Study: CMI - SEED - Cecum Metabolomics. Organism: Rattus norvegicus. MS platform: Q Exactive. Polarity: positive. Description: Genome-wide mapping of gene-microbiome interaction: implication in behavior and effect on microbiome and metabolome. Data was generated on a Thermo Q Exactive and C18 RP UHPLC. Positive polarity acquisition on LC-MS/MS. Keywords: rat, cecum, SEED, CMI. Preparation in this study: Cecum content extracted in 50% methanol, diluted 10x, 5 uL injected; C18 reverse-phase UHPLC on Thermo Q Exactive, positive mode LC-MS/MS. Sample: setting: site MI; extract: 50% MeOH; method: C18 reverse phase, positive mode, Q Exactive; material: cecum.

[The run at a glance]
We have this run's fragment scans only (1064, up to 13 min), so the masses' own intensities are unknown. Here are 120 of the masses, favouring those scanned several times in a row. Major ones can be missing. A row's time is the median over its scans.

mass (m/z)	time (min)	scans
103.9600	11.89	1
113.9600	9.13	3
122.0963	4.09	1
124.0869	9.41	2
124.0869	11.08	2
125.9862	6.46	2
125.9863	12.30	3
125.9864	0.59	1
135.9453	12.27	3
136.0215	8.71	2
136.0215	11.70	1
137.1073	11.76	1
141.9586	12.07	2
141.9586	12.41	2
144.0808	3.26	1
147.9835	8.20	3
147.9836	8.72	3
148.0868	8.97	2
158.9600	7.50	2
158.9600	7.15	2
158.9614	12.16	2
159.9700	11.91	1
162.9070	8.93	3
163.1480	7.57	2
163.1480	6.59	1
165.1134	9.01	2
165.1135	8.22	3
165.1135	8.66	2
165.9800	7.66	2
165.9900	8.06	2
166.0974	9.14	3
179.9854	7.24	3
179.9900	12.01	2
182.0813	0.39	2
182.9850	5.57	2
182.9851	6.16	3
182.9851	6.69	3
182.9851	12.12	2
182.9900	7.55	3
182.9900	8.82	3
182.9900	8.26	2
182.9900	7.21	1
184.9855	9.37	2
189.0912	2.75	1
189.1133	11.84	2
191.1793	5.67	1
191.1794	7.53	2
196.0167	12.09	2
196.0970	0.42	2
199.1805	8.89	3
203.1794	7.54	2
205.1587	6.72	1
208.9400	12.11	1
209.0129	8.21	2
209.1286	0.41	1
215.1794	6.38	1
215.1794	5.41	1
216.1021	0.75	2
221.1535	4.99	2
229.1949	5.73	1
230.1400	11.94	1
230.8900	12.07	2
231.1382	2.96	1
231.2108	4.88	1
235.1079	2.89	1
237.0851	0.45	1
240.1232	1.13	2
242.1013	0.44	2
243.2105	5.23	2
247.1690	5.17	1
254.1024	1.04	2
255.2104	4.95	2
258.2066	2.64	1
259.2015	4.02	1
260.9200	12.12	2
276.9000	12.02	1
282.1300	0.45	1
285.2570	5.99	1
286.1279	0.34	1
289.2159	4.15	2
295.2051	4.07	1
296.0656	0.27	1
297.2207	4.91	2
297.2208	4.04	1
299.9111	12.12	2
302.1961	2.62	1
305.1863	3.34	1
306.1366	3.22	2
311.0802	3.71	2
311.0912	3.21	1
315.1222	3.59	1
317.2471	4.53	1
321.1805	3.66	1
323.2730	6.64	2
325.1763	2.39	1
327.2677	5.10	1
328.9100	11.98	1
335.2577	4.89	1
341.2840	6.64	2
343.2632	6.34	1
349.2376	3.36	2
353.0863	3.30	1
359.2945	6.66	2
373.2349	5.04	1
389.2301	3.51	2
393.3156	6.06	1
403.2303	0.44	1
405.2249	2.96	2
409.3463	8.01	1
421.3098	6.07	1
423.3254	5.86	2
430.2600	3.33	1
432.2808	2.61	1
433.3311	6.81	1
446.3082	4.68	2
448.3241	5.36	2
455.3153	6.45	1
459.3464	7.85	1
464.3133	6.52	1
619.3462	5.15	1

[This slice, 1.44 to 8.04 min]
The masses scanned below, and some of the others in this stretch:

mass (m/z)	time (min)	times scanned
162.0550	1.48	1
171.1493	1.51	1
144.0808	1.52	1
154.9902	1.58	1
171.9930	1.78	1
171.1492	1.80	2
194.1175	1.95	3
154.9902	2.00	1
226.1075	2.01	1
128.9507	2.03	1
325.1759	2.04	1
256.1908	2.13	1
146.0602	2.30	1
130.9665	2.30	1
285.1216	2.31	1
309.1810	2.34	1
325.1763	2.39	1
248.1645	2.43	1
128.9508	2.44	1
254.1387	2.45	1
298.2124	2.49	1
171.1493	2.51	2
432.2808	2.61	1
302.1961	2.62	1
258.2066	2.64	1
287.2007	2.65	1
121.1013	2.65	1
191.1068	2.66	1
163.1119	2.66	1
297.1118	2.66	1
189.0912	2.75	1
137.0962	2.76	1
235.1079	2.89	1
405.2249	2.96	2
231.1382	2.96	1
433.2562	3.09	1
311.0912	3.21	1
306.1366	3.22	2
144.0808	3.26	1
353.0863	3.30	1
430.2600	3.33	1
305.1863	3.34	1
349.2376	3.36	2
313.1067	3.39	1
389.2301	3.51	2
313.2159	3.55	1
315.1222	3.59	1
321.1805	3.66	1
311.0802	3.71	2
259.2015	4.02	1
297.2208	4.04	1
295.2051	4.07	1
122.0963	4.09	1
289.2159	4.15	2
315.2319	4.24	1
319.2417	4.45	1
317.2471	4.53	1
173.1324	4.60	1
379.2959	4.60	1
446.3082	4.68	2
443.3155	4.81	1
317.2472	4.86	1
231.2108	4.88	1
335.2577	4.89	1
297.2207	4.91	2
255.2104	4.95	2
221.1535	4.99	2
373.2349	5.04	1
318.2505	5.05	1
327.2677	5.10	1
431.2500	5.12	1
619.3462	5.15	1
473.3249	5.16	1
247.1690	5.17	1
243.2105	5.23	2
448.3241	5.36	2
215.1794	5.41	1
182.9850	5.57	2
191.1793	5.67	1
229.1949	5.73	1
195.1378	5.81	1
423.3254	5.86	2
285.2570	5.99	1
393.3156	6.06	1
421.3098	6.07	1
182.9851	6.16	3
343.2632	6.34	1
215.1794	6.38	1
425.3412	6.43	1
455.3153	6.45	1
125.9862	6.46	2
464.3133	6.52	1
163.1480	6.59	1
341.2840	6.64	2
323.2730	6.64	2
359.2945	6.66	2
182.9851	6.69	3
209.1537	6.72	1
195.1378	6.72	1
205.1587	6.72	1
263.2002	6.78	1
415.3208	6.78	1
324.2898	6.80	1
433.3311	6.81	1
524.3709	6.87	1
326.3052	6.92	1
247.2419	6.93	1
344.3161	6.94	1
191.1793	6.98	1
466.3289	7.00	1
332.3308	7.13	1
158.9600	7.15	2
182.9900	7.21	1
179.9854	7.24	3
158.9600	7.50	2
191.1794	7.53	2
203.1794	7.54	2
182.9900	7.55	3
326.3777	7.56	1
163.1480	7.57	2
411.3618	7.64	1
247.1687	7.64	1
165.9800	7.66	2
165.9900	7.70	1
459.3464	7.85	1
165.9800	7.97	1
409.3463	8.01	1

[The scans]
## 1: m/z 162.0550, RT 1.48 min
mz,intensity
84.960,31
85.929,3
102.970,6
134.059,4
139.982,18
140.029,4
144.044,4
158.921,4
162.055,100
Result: Tentative composition C9H8NO2+.

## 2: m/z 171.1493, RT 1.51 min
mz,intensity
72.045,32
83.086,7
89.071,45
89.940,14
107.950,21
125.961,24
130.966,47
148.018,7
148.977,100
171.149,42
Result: Tentative composition C9H19N2O+. Some main peaks are unassigned, so the spectrum may be mixed.

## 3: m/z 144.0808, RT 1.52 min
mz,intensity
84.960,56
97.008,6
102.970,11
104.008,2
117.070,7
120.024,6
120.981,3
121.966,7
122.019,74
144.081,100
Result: Tentative composition C10H10N+. This spectrum alone may not be enough to confirm it. Some main peaks are unassigned, so the spectrum may be mixed.

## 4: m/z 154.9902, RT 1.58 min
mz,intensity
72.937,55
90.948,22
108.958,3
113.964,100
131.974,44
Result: Reads as inorganic or metal-containing ion. Confidence 0.80.

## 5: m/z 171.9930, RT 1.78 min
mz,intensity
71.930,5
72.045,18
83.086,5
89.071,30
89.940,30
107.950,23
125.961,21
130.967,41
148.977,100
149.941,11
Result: Reads as inorganic or metal-containing ion. Confidence 0.80.

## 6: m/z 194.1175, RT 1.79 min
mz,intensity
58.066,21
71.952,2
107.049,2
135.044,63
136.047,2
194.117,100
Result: Tentatively (4-carboxyphenyl)methyl-trimethylazanium, C[N+](C)(C)Cc1ccc(C(=O)O)cc1 (C11H16NO2, [M]+). Confidence 0.58.
Peak formulas, by exact mass: 194.117 C11H16NO2+ precursor; 135.044 C8H7O2+ loss of C3H9N; 58.066 C3H8N+
Ranked candidates for C11H16NO2 [M]+: (4-carboxyphenyl)methyl-trimethylazanium, C[N+](C)(C)Cc1ccc(C(=O)O)cc1: 58%; (3-carboxyphenyl)methyl-trimethylazanium, C[N+](C)(C)Cc1cccc(C(=O)O)c1: 6%; something else: 36%

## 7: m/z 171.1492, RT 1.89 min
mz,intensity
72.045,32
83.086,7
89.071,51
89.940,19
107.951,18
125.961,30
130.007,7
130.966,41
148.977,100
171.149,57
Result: Tentative composition C9H19N2O+. Some main peaks are unassigned, so the spectrum may be mixed.

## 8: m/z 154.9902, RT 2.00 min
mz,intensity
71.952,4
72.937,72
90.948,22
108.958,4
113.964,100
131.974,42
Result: Reads as inorganic or metal-containing ion. Confidence 0.80.

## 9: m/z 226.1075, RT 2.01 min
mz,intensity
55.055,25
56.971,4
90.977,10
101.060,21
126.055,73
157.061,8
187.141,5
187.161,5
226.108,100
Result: Tentative composition C11H16NO4+. Confidence 0.63.
Peak formulas, by exact mass: 226.108 C11H16NO4+ precursor; 126.055 C6H8NO2+; 101.060 C5H9O2+; 55.055 C4H7+
Ranked candidates for C11H15NO4 [M+H]+: 5-(3-hydroxy-2-methyl-4-oxo-1-pyridinyl)pentanoic acid, Cc1c(O)c(=O)ccn1CCCCC(=O)O: 35%; something else: 65%

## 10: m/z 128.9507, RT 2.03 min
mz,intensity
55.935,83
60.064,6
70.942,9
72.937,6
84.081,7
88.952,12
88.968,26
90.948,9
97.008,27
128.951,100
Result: Reads as inorganic or metal-containing ion. Confidence 0.80.

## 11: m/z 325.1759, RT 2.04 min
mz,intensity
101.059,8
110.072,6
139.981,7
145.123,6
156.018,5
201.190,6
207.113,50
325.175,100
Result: Tentative composition C16H25N2O5+. A better scan would help confirm this. Confidence 0.74.
Peak formulas, by exact mass: 325.175 C16H25N2O5+ precursor; 207.113 C11H15N2O2+; 145.123 C8H17O2+; 101.059 C5H9O2+
Ranked candidates for C16H24N2O5 [M+H]+: COc1ccnc(N(CCCCC(=O)O)C(=O)OC(C)(C)C)c1: 15%; something else: 85%

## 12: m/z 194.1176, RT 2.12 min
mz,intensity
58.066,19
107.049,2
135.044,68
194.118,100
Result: Tentatively (4-carboxyphenyl)methyl-trimethylazanium, C[N+](C)(C)Cc1ccc(C(=O)O)cc1 (C11H16NO2, [M]+). Confidence 0.58.
Peak formulas, by exact mass: 194.118 C11H16NO2+ precursor; 135.044 C8H7O2+ loss of C3H9N; 58.066 C3H8N+
Ranked candidates for C11H16NO2 [M]+: (4-carboxyphenyl)methyl-trimethylazanium, C[N+](C)(C)Cc1ccc(C(=O)O)cc1: 58%; (3-carboxyphenyl)methyl-trimethylazanium, C[N+](C)(C)Cc1cccc(C(=O)O)c1: 6%; something else: 36%

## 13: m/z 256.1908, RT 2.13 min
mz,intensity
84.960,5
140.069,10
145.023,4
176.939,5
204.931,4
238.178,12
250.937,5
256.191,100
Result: Tentative composition C14H26NO3+. A better scan would help confirm this.

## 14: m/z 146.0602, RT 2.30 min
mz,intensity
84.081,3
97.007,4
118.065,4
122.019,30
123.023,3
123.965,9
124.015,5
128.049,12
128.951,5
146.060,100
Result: Ion formula C9H8NO+; adduct and structure open.

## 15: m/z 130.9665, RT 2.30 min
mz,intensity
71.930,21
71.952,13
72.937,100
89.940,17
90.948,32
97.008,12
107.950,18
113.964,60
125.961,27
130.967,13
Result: Reads as inorganic or metal-containing ion. Confidence 0.80.

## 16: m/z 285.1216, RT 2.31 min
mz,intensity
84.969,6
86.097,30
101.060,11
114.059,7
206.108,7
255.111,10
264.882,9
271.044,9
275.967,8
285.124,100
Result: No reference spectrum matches. No formula scored well. Losses from the precursor: CH2O to 255.111. Fragments with one fitting formula: 101.060 C5H9O2+, 86.097 C5H12N+. Commonly read as 86.097 (leucine or isoleucine immonium), though other structures fit.

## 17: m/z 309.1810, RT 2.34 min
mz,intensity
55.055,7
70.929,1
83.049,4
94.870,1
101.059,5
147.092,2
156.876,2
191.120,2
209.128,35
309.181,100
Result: Tentative composition C16H25N2O4+. Confidence 0.58.
Peak formulas, by exact mass: 309.181 C16H25N2O4+ precursor; 209.128 C11H17N2O2+; 147.092 C9H11N2+; 101.059 C5H9O2+; 83.049 C5H7O+; 55.055 C4H7+

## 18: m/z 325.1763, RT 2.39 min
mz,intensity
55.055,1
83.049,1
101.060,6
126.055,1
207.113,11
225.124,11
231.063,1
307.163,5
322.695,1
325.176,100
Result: Tentative composition C16H25N2O5+. A better scan would help confirm this. Confidence 0.77.
Peak formulas, by exact mass: 325.176 C16H25N2O5+ precursor; 225.124 C11H17N2O3+; 207.113 C11H15N2O2+; 126.055 C6H8NO2+; 101.060 C5H9O2+; 83.049 C5H7O+; 55.055 C4H7+

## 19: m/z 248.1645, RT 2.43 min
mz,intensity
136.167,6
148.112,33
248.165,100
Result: Ion formula C15H22NO2+; adduct and structure open. A better scan would help confirm this. Confidence 0.97.
Peak formulas, by exact mass: 248.165 C15H22NO2+ precursor; 148.112 C10H14N+

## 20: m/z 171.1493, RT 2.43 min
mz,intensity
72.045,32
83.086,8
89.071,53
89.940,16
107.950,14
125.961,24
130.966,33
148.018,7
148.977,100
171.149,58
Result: Tentative composition C9H19N2O+. Some main peaks are unassigned, so the spectrum may be mixed.

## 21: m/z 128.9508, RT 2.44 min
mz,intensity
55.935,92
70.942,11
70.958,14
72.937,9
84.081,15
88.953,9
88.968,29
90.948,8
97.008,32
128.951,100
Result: Reads as inorganic or metal-containing ion. Confidence 0.80.

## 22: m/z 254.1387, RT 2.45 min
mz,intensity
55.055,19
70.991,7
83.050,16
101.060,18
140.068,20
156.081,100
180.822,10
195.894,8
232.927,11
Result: Tentative composition C13H20NO4+. Confidence 0.66.
Peak formulas, by exact mass: 156.081 C11H10N+; 101.060 C5H9O2+; 83.050 C5H7O+; 55.055 C4H7+

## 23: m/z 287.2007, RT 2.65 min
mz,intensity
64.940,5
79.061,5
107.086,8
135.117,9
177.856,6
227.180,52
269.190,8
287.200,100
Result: Ion formula C19H27O2+; adduct and structure open. Confidence 0.99.
Peak formulas, by exact mass: 287.200 C19H27O2+ precursor; 269.190 C19H25O+ loss of H2O; 227.180 C17H23+ loss of C2H4O2; 135.117 C10H15+; 107.086 C8H11+

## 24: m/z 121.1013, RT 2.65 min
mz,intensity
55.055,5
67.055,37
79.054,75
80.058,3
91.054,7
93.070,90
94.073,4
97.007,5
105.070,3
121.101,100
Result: Ion formula C9H13+; adduct and structure open. Confidence 1.00.
Peak formulas, by exact mass: 121.101 C9H13+ precursor; 93.070 C7H9+ loss of C2H4; 91.054 C7H7+ loss of C2H6; 79.054 C6H7+ loss of C3H6; 67.055 C5H7+ loss of C4H6; 55.055 C4H7+ loss of C5H6

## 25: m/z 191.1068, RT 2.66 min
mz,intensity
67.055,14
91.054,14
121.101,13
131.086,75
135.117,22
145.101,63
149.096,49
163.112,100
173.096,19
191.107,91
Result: Ion formula C12H15O2+; adduct and structure open. Confidence 1.00.
Peak formulas, by exact mass: 191.107 C12H15O2+ precursor; 173.096 C12H13O+ loss of H2O; 163.112 C11H15O+ loss of CO; 149.096 C10H13O+ loss of C2H2O; 145.101 C11H13+ loss of CH2O2; 135.117 C10H15+ loss of C2O2; 131.086 C10H11+ loss of C2H4O2; 121.101 C9H13+ loss of C3H2O2; 91.054 C7H7+; 67.055 C5H7+

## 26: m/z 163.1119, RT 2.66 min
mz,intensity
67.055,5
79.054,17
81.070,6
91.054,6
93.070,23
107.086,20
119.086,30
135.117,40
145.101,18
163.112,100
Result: Ion formula C11H15O+; adduct and structure open. Confidence 1.00.
Peak formulas, by exact mass: 163.112 C11H15O+ precursor; 145.101 C11H13+ loss of H2O; 135.117 C10H15+ loss of CO; 119.086 C9H11+ loss of C2H4O; 107.086 C8H11+ loss of C3H4O; 93.070 C7H9+ loss of C4H6O; 91.054 C7H7+ loss of C4H8O; 81.070 C6H9+ loss of C5H6O; 79.054 C6H7+ loss of C5H8O; 67.055 C5H7+ loss of C6H8O

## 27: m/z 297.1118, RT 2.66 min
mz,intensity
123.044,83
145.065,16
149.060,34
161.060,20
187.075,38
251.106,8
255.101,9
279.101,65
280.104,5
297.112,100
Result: Ion formula C18H17O4+; adduct and structure open. Confidence 1.00.
Peak formulas, by exact mass: 297.112 C18H17O4+ precursor; 279.101 C18H15O3+ loss of H2O; 255.101 C16H15O3+ loss of C2H2O; 251.106 C17H15O2+ loss of CH2O2; 187.075 C12H11O2+; 161.060 C10H9O2+; 149.060 C9H9O2+; 145.065 C10H9O+; 123.044 C7H7O2+

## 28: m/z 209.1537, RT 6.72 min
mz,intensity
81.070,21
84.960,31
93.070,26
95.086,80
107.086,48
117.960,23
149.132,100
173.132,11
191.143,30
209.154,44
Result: Ion formula C13H21O2+; adduct and structure open. Confidence 1.00.
Peak formulas, by exact mass: 209.154 C13H21O2+ precursor; 191.143 C13H19O+ loss of H2O; 173.132 C13H17+ loss of 2 H2O; 149.132 C11H17+ loss of C2H4O2; 107.086 C8H11+; 95.086 C7H11+; 93.070 C7H9+; 81.070 C6H9+

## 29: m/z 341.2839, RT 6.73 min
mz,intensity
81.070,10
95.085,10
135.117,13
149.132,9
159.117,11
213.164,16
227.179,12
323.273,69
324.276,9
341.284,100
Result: Ion formula C24H37O+; adduct and structure open. Confidence 1.00.
Peak formulas, by exact mass: 341.284 C24H37O+ precursor; 323.273 C24H35+ loss of H2O; 227.179 C17H23+; 213.164 C16H21+; 159.117 C12H15+; 149.132 C11H17+; 135.117 C10H15+; 95.085 C7H11+; 81.070 C6H9+
Ranked candidates: CC(CCC=O)C1CCC2C3CCC4CC(O)CCC4(C)C3=CCC12C as [M+H-H2O]+: 4%; CC(=O)CCCC1CCC2C3CC=C4CC(O)CCC4(C)C3CCC12C as [M+H-H2O]+: 3%; Lithocholic acid, CC(CCC(=O)O)C1CCC2C3CCC4CC(O)CCC4(C)C3CCC12C as [M+H-2H2O]+: 3%; something else: 90%

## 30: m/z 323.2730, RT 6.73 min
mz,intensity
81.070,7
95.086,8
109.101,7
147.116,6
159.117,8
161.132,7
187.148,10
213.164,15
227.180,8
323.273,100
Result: Ion formula C24H35+; adduct and structure open. Confidence 0.94.
Peak formulas, by exact mass: 323.273 C24H35+ precursor; 227.180 C17H23+ loss of C7H12; 213.164 C16H21+; 187.148 C14H19+; 161.132 C12H17+; 159.117 C12H15+; 147.116 C11H15+; 109.101 C8H13+; 95.086 C7H11+; 81.070 C6H9+

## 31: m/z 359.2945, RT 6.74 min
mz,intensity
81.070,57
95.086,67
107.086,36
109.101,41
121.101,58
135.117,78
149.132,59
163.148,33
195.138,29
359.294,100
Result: Level 2: Lithocholic acid | C24H40O3 | [M+H-H2O]+ | CC(CCC(=O)O)C1CCC2C3CCC4CC(O)CCC4(C)C3CCC12C.
Peak formulas, by exact mass: 359.294 C24H39O2+ precursor; 195.138 C12H19O2+; 163.148 C12H19+; 149.132 C11H17+; 135.117 C10H15+; 121.101 C9H13+; 109.101 C8H13+; 107.086 C8H11+; 95.086 C7H11+; 81.070 C6H9+

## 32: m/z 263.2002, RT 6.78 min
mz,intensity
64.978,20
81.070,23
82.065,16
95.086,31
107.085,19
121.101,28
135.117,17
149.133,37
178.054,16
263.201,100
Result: Ion formula C17H27O2+; adduct and structure open. Confidence 1.00.
Peak formulas, by exact mass: 263.201 C17H27O2+ precursor; 149.133 C11H17+; 135.117 C10H15+; 121.101 C9H13+; 107.085 C8H11+; 95.086 C7H11+; 81.070 C6H9+

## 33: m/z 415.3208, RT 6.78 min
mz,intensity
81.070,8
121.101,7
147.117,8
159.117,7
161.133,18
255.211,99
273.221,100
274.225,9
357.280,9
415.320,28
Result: Ion formula C27H43O3+; adduct and structure open. Confidence 1.00.
Peak formulas, by exact mass: 415.320 C27H43O3+ precursor; 357.280 C24H37O2+ loss of C3H6O; 273.221 C19H29O+; 255.211 C19H27+; 161.133 C12H17+; 159.117 C12H15+; 147.117 C11H15+; 121.101 C9H13+; 81.070 C6H9+

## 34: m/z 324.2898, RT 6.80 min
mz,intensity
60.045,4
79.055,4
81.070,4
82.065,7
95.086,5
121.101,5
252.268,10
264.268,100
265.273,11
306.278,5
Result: Lipid Cer 18:1;O2/2:0 (C20H39NO3, [M+H-H2O]+), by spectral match.
Peak formulas, by exact mass: 306.278 C20H36NO+ loss of H2O; 264.268 C18H34N+ loss of C2H4O2; 252.268 C17H34N+ loss of C3H4O2; 121.101 C9H13+; 95.086 C7H11+; 81.070 C6H9+; 79.055 C6H7+; 60.045 C2H6NO+

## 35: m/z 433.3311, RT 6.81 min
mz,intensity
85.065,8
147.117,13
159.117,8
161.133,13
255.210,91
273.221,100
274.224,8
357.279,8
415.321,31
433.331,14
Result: [M+H]+ of C27H44O4; a weak lead is Barbourgenin, CC1C2C(CC3C4CCC5CC(O)CCC5(C)C4CCC32C)OC12CCC(CO)CO2 or something close to it. Confidence 0.50.
Peak formulas, by exact mass: 433.331 C27H45O4+ precursor; 415.321 C27H43O3+ loss of H2O; 357.279 C24H37O2+ loss of C3H8O2; 273.221 C19H29O+; 255.210 C19H27+; 161.133 C12H17+; 159.117 C12H15+; 147.117 C11H15+; 85.065 C5H9O+

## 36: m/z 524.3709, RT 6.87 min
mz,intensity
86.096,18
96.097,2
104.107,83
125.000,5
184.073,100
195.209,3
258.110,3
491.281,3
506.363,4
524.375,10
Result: Lipid: LPC 18:0 (C26H54NO7P, [M+H]+). The spectrum gives chain length, not branching or attachment site.
Peak formulas, by exact mass: 524.375 C26H55NO7P+ precursor; 184.073 C5H15NO4P+; 125.000 C2H6O4P+; 104.107 C5H14NO+; 86.096 C5H12N+

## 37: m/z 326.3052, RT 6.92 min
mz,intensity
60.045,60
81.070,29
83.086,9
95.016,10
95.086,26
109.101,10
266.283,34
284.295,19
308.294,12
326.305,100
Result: Ion formula C20H40NO2+; adduct and structure open. Confidence 1.00.
Peak formulas, by exact mass: 326.305 C20H40NO2+ precursor; 284.295 C18H38NO+ loss of C2H2O; 266.283 C18H36N+ loss of C2H4O2; 109.101 C8H13+; 95.086 C7H11+; 83.086 C6H11+; 81.070 C6H9+; 60.045 C2H6NO+

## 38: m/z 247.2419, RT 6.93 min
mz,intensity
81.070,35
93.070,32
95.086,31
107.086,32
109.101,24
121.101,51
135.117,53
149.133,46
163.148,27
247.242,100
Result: Ion formula C18H31+; adduct and structure open. Confidence 1.00.
Peak formulas, by exact mass: 247.242 C18H31+ precursor; 163.148 C12H19+ loss of C6H12; 149.133 C11H17+ loss of C7H14; 135.117 C10H15+; 121.101 C9H13+; 109.101 C8H13+; 107.086 C8H11+; 95.086 C7H11+; 93.070 C7H9+; 81.070 C6H9+

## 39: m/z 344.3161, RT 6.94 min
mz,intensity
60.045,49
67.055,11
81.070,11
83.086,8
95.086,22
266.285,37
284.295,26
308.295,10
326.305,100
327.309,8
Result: Lipid Cer 20:0;O2 (C20H41NO3, [M+H]+); chains and positions are not fixed. Confidence 0.92.
Peak formulas, by exact mass: 326.305 C20H40NO2+ loss of H2O; 308.295 C20H38NO+ loss of 2 H2O; 284.295 C18H38NO+ loss of C2H4O2; 266.285 C18H36N+ loss of C2H6O3; 95.086 C7H11+; 83.086 C6H11+; 81.070 C6H9+; 67.055 C5H7+; 60.045 C2H6NO+

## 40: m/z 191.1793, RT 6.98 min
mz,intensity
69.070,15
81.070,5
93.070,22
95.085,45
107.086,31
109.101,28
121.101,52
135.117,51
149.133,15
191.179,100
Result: Ion formula C14H23+; adduct and structure open. Confidence 1.00.
Peak formulas, by exact mass: 191.179 C14H23+ precursor; 149.133 C11H17+ loss of C3H6; 135.117 C10H15+ loss of C4H8; 121.101 C9H13+ loss of C5H10; 109.101 C8H13+ loss of C6H10; 107.086 C8H11+ loss of C6H12; 95.085 C7H11+ loss of C7H12; 93.070 C7H9+ loss of C7H14; 81.070 C6H9+; 69.070 C5H9+

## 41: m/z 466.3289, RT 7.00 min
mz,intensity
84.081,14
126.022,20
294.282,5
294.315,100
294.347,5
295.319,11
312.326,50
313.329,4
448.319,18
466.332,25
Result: C23H49NO6P+; most likely C23H48NO6P as [M+H]+. No structure assigned. Confidence 0.98.
Peak formulas, by exact mass: 466.332 C23H49NO6P+ precursor; 448.319 C23H47NO5P+ loss of H2O; 312.326 C20H42NO+; 294.315 C20H40N+; 84.081 C5H10N+
Ranked candidates for C23H48NO6P [M+H]+: CCCCCCCCC=CCCCCCCCCNCCOP(=O)(O)OCC(O)CO (in silico): 15%; something else: 85%

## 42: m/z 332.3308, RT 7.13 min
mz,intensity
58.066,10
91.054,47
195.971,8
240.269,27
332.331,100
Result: Benzyl-dimethyl-tetradecylammonium, CCCCCCCCCCCCCC[N+](C)(C)Cc1ccccc1 or a close isomer (C23H42N, [M]+). Confidence 0.98. Class: Benzene and substituted derivatives.
Peak formulas, by exact mass: 332.331 C23H42N+ precursor; 240.269 C16H34N+ loss of C7H8; 91.054 C7H7+; 58.066 C3H8N+

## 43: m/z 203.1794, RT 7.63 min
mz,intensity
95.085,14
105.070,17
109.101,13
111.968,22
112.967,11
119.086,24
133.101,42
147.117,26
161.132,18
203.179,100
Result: Ion formula C15H23+; adduct and structure open. Confidence 1.00.
Peak formulas, by exact mass: 203.179 C15H23+ precursor; 161.132 C12H17+ loss of C3H6; 147.117 C11H15+ loss of C4H8; 133.101 C10H13+ loss of C5H10; 119.086 C9H11+ loss of C6H12; 109.101 C8H13+ loss of C7H10; 105.070 C8H9+ loss of C7H14; 95.085 C7H11+

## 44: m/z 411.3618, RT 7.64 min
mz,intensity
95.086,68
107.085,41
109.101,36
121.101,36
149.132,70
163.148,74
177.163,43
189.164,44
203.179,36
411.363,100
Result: Ion formula C29H47O+; adduct and structure open. Confidence 1.00.
Peak formulas, by exact mass: 411.363 C29H47O+ precursor; 203.179 C15H23+; 189.164 C14H21+; 177.163 C13H21+; 163.148 C12H19+; 149.132 C11H17+; 121.101 C9H13+; 109.101 C8H13+; 107.085 C8H11+; 95.086 C7H11+

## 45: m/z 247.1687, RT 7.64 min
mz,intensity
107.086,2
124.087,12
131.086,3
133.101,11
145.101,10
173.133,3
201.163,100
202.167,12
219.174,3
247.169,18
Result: C16H23O2+; most likely C16H22O2 as [M+H]+. No structure assigned. Confidence 0.92.
Peak formulas, by exact mass: 247.169 C16H23O2+ precursor; 201.163 C15H21+ loss of CH2O2; 145.101 C11H13+; 133.101 C10H13+
Ranked candidates for C16H22O2 [M+H]+: 2-[4-[(1R,2R)-2-methylcyclohexyl]phenyl]propanoic acid, CC(C(=O)O)c1ccc(C2CCCCC2C)cc1: 12%; something else: 88%

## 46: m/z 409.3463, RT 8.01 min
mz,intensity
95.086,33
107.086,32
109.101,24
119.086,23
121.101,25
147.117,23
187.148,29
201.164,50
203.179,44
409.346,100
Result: Ion formula C29H45O+; adduct and structure open. Confidence 1.00.
Peak formulas, by exact mass: 409.346 C29H45O+ precursor; 203.179 C15H23+; 201.164 C15H21+; 187.148 C14H19+; 147.117 C11H15+; 121.101 C9H13+; 119.086 C9H11+; 109.101 C8H13+; 107.086 C8H11+; 95.086 C7H11+

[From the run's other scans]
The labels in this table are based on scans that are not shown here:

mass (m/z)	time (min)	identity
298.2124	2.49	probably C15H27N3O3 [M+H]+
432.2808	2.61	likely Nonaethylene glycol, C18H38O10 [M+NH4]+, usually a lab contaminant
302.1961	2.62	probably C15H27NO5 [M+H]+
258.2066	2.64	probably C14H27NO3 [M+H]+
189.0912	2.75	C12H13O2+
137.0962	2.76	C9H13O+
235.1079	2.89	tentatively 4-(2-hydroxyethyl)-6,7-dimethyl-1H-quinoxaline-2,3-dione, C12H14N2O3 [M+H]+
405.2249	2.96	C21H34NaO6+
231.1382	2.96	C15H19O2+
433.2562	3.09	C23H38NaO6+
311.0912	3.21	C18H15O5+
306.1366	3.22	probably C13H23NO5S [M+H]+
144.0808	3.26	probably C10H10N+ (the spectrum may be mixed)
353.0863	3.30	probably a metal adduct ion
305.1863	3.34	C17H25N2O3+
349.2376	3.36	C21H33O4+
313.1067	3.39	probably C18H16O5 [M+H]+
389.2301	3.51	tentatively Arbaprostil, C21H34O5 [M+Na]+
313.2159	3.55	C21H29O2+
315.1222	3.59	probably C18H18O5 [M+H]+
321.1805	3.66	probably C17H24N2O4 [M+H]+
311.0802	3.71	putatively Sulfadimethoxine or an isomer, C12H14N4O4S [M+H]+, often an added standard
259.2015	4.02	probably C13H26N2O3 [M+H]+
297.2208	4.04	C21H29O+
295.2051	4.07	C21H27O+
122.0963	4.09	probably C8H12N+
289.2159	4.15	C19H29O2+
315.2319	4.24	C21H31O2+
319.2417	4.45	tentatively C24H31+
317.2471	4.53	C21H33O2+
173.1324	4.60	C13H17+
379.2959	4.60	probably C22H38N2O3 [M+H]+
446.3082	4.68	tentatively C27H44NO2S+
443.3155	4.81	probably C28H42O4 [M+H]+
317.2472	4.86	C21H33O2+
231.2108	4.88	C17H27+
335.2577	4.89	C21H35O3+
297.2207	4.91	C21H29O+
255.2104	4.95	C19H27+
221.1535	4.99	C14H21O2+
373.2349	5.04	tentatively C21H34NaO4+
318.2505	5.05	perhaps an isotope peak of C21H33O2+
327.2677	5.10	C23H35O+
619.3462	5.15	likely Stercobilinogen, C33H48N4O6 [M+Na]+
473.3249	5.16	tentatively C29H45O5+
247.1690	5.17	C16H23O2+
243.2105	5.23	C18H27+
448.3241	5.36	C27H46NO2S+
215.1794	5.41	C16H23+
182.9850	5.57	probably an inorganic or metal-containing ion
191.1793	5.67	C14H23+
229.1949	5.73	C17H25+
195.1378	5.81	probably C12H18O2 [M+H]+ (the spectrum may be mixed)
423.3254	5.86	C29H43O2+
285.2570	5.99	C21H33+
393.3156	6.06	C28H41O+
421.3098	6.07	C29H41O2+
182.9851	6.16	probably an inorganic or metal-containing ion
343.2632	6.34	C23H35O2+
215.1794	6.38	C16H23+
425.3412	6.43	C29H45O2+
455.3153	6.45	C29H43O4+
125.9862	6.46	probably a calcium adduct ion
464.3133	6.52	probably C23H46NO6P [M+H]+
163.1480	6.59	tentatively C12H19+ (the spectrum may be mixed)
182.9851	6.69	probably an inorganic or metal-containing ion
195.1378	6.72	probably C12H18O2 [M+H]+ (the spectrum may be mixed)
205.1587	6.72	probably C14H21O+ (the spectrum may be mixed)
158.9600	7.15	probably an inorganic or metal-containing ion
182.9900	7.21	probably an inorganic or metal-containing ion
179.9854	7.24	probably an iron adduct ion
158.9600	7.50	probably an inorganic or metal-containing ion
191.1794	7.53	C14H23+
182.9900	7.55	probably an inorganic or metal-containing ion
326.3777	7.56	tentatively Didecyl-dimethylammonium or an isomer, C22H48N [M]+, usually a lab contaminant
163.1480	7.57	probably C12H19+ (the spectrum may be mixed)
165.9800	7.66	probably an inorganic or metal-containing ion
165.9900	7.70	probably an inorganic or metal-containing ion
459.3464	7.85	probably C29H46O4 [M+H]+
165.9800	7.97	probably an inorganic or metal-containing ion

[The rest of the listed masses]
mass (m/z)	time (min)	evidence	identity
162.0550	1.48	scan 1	tentatively C9H8NO2+
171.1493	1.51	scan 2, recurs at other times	tentatively C9H19N2O+ (the spectrum may be mixed) (perhaps background, or a peak's tail)
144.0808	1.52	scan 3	tentatively C10H10N+ (the spectrum may be mixed)
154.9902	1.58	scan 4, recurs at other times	probably an inorganic or metal-containing ion (perhaps background, or a peak's tail)
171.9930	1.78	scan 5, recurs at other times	probably an inorganic or metal-containing ion (perhaps background, or a peak's tail)
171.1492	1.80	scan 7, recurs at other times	tentatively C9H19N2O+ (the spectrum may be mixed) (perhaps background, or a peak's tail)
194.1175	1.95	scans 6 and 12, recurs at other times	tentatively (4-carboxyphenyl)methyl-trimethylazanium, C11H16NO2 [M]+, usually a lab contaminant (perhaps background, or a peak's tail)
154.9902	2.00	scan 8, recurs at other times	probably an inorganic or metal-containing ion (perhaps background, or a peak's tail)
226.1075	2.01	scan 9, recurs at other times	tentatively C11H16NO4+ (perhaps background, or a peak's tail)
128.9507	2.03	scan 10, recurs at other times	probably an inorganic or metal-containing ion (perhaps background, or a peak's tail)
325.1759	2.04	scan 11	tentatively C16H25N2O5+
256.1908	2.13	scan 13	tentatively C14H26NO3+
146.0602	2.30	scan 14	probably C9H8NO+
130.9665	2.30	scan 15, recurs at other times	probably an inorganic or metal-containing ion (perhaps background, or a peak's tail)
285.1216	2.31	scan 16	unknown
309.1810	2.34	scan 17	tentatively C16H25N2O4+
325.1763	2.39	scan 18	tentatively C16H25N2O5+
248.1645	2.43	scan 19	probably C15H22NO2+
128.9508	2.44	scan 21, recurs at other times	probably an inorganic or metal-containing ion (perhaps background, or a peak's tail)
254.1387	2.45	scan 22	tentatively C13H20NO4+
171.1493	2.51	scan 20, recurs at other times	tentatively C9H19N2O+ (the spectrum may be mixed) (perhaps background, or a peak's tail)
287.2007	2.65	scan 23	C19H27O2+
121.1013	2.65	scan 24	C9H13+
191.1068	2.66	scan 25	C12H15O2+
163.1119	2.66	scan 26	C11H15O+
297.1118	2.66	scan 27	C18H17O4+
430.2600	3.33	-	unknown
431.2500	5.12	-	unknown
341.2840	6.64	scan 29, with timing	probably [M+H-2H2O]+ of the molecule that gives 359.2945 (putatively Lithocholic acid)
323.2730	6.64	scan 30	C24H35+
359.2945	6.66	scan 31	putatively Lithocholic acid, C24H40O3 [M+H-H2O]+
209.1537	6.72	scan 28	C13H21O2+
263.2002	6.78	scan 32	C17H27O2+
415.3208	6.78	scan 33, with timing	probably [M+H-H2O]+ of the molecule that gives 433.3311 (tentatively Barbourgenin or an isomer)
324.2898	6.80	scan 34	putatively Cer 18:1;O2/2:0, C20H39NO3 [M+H-H2O]+
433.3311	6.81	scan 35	tentatively Barbourgenin or an isomer, C27H44O4 [M+H]+
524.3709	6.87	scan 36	LPC 18:0, C26H54NO7P [M+H]+
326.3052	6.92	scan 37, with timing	probably [M+H-H2O]+ of the molecule that gives 344.3161 (Cer 20:0;O2)
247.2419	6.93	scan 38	C18H31+
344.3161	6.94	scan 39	Cer 20:0;O2, C20H41NO3 [M+H]+
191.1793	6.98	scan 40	C14H23+
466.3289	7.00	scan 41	probably C23H48NO6P [M+H]+
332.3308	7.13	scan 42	Benzyl-dimethyl-tetradecylammonium or an isomer, C23H42N [M]+, usually a lab contaminant
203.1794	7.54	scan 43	C15H23+
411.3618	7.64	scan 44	C29H47O+
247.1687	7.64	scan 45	probably C16H22O2 [M+H]+
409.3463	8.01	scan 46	C29H45O+

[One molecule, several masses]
- At 6.66 min, 2 masses probably come from one molecule, putatively Lithocholic acid (C24H40O3): 359.2945 [M+H-H2O]+ and 341.2840 [M+H-2H2O]+.
- At 6.81 min, 2 masses probably come from one molecule, tentatively Barbourgenin or an isomer (C27H44O4): 433.3311 [M+H]+ and 415.3208 [M+H-H2O]+.
- At 6.94 min, 2 masses probably come from one molecule, Cer 20:0;O2 (C20H41NO3): 344.3161 [M+H]+ and 326.3052 [M+H-H2O]+.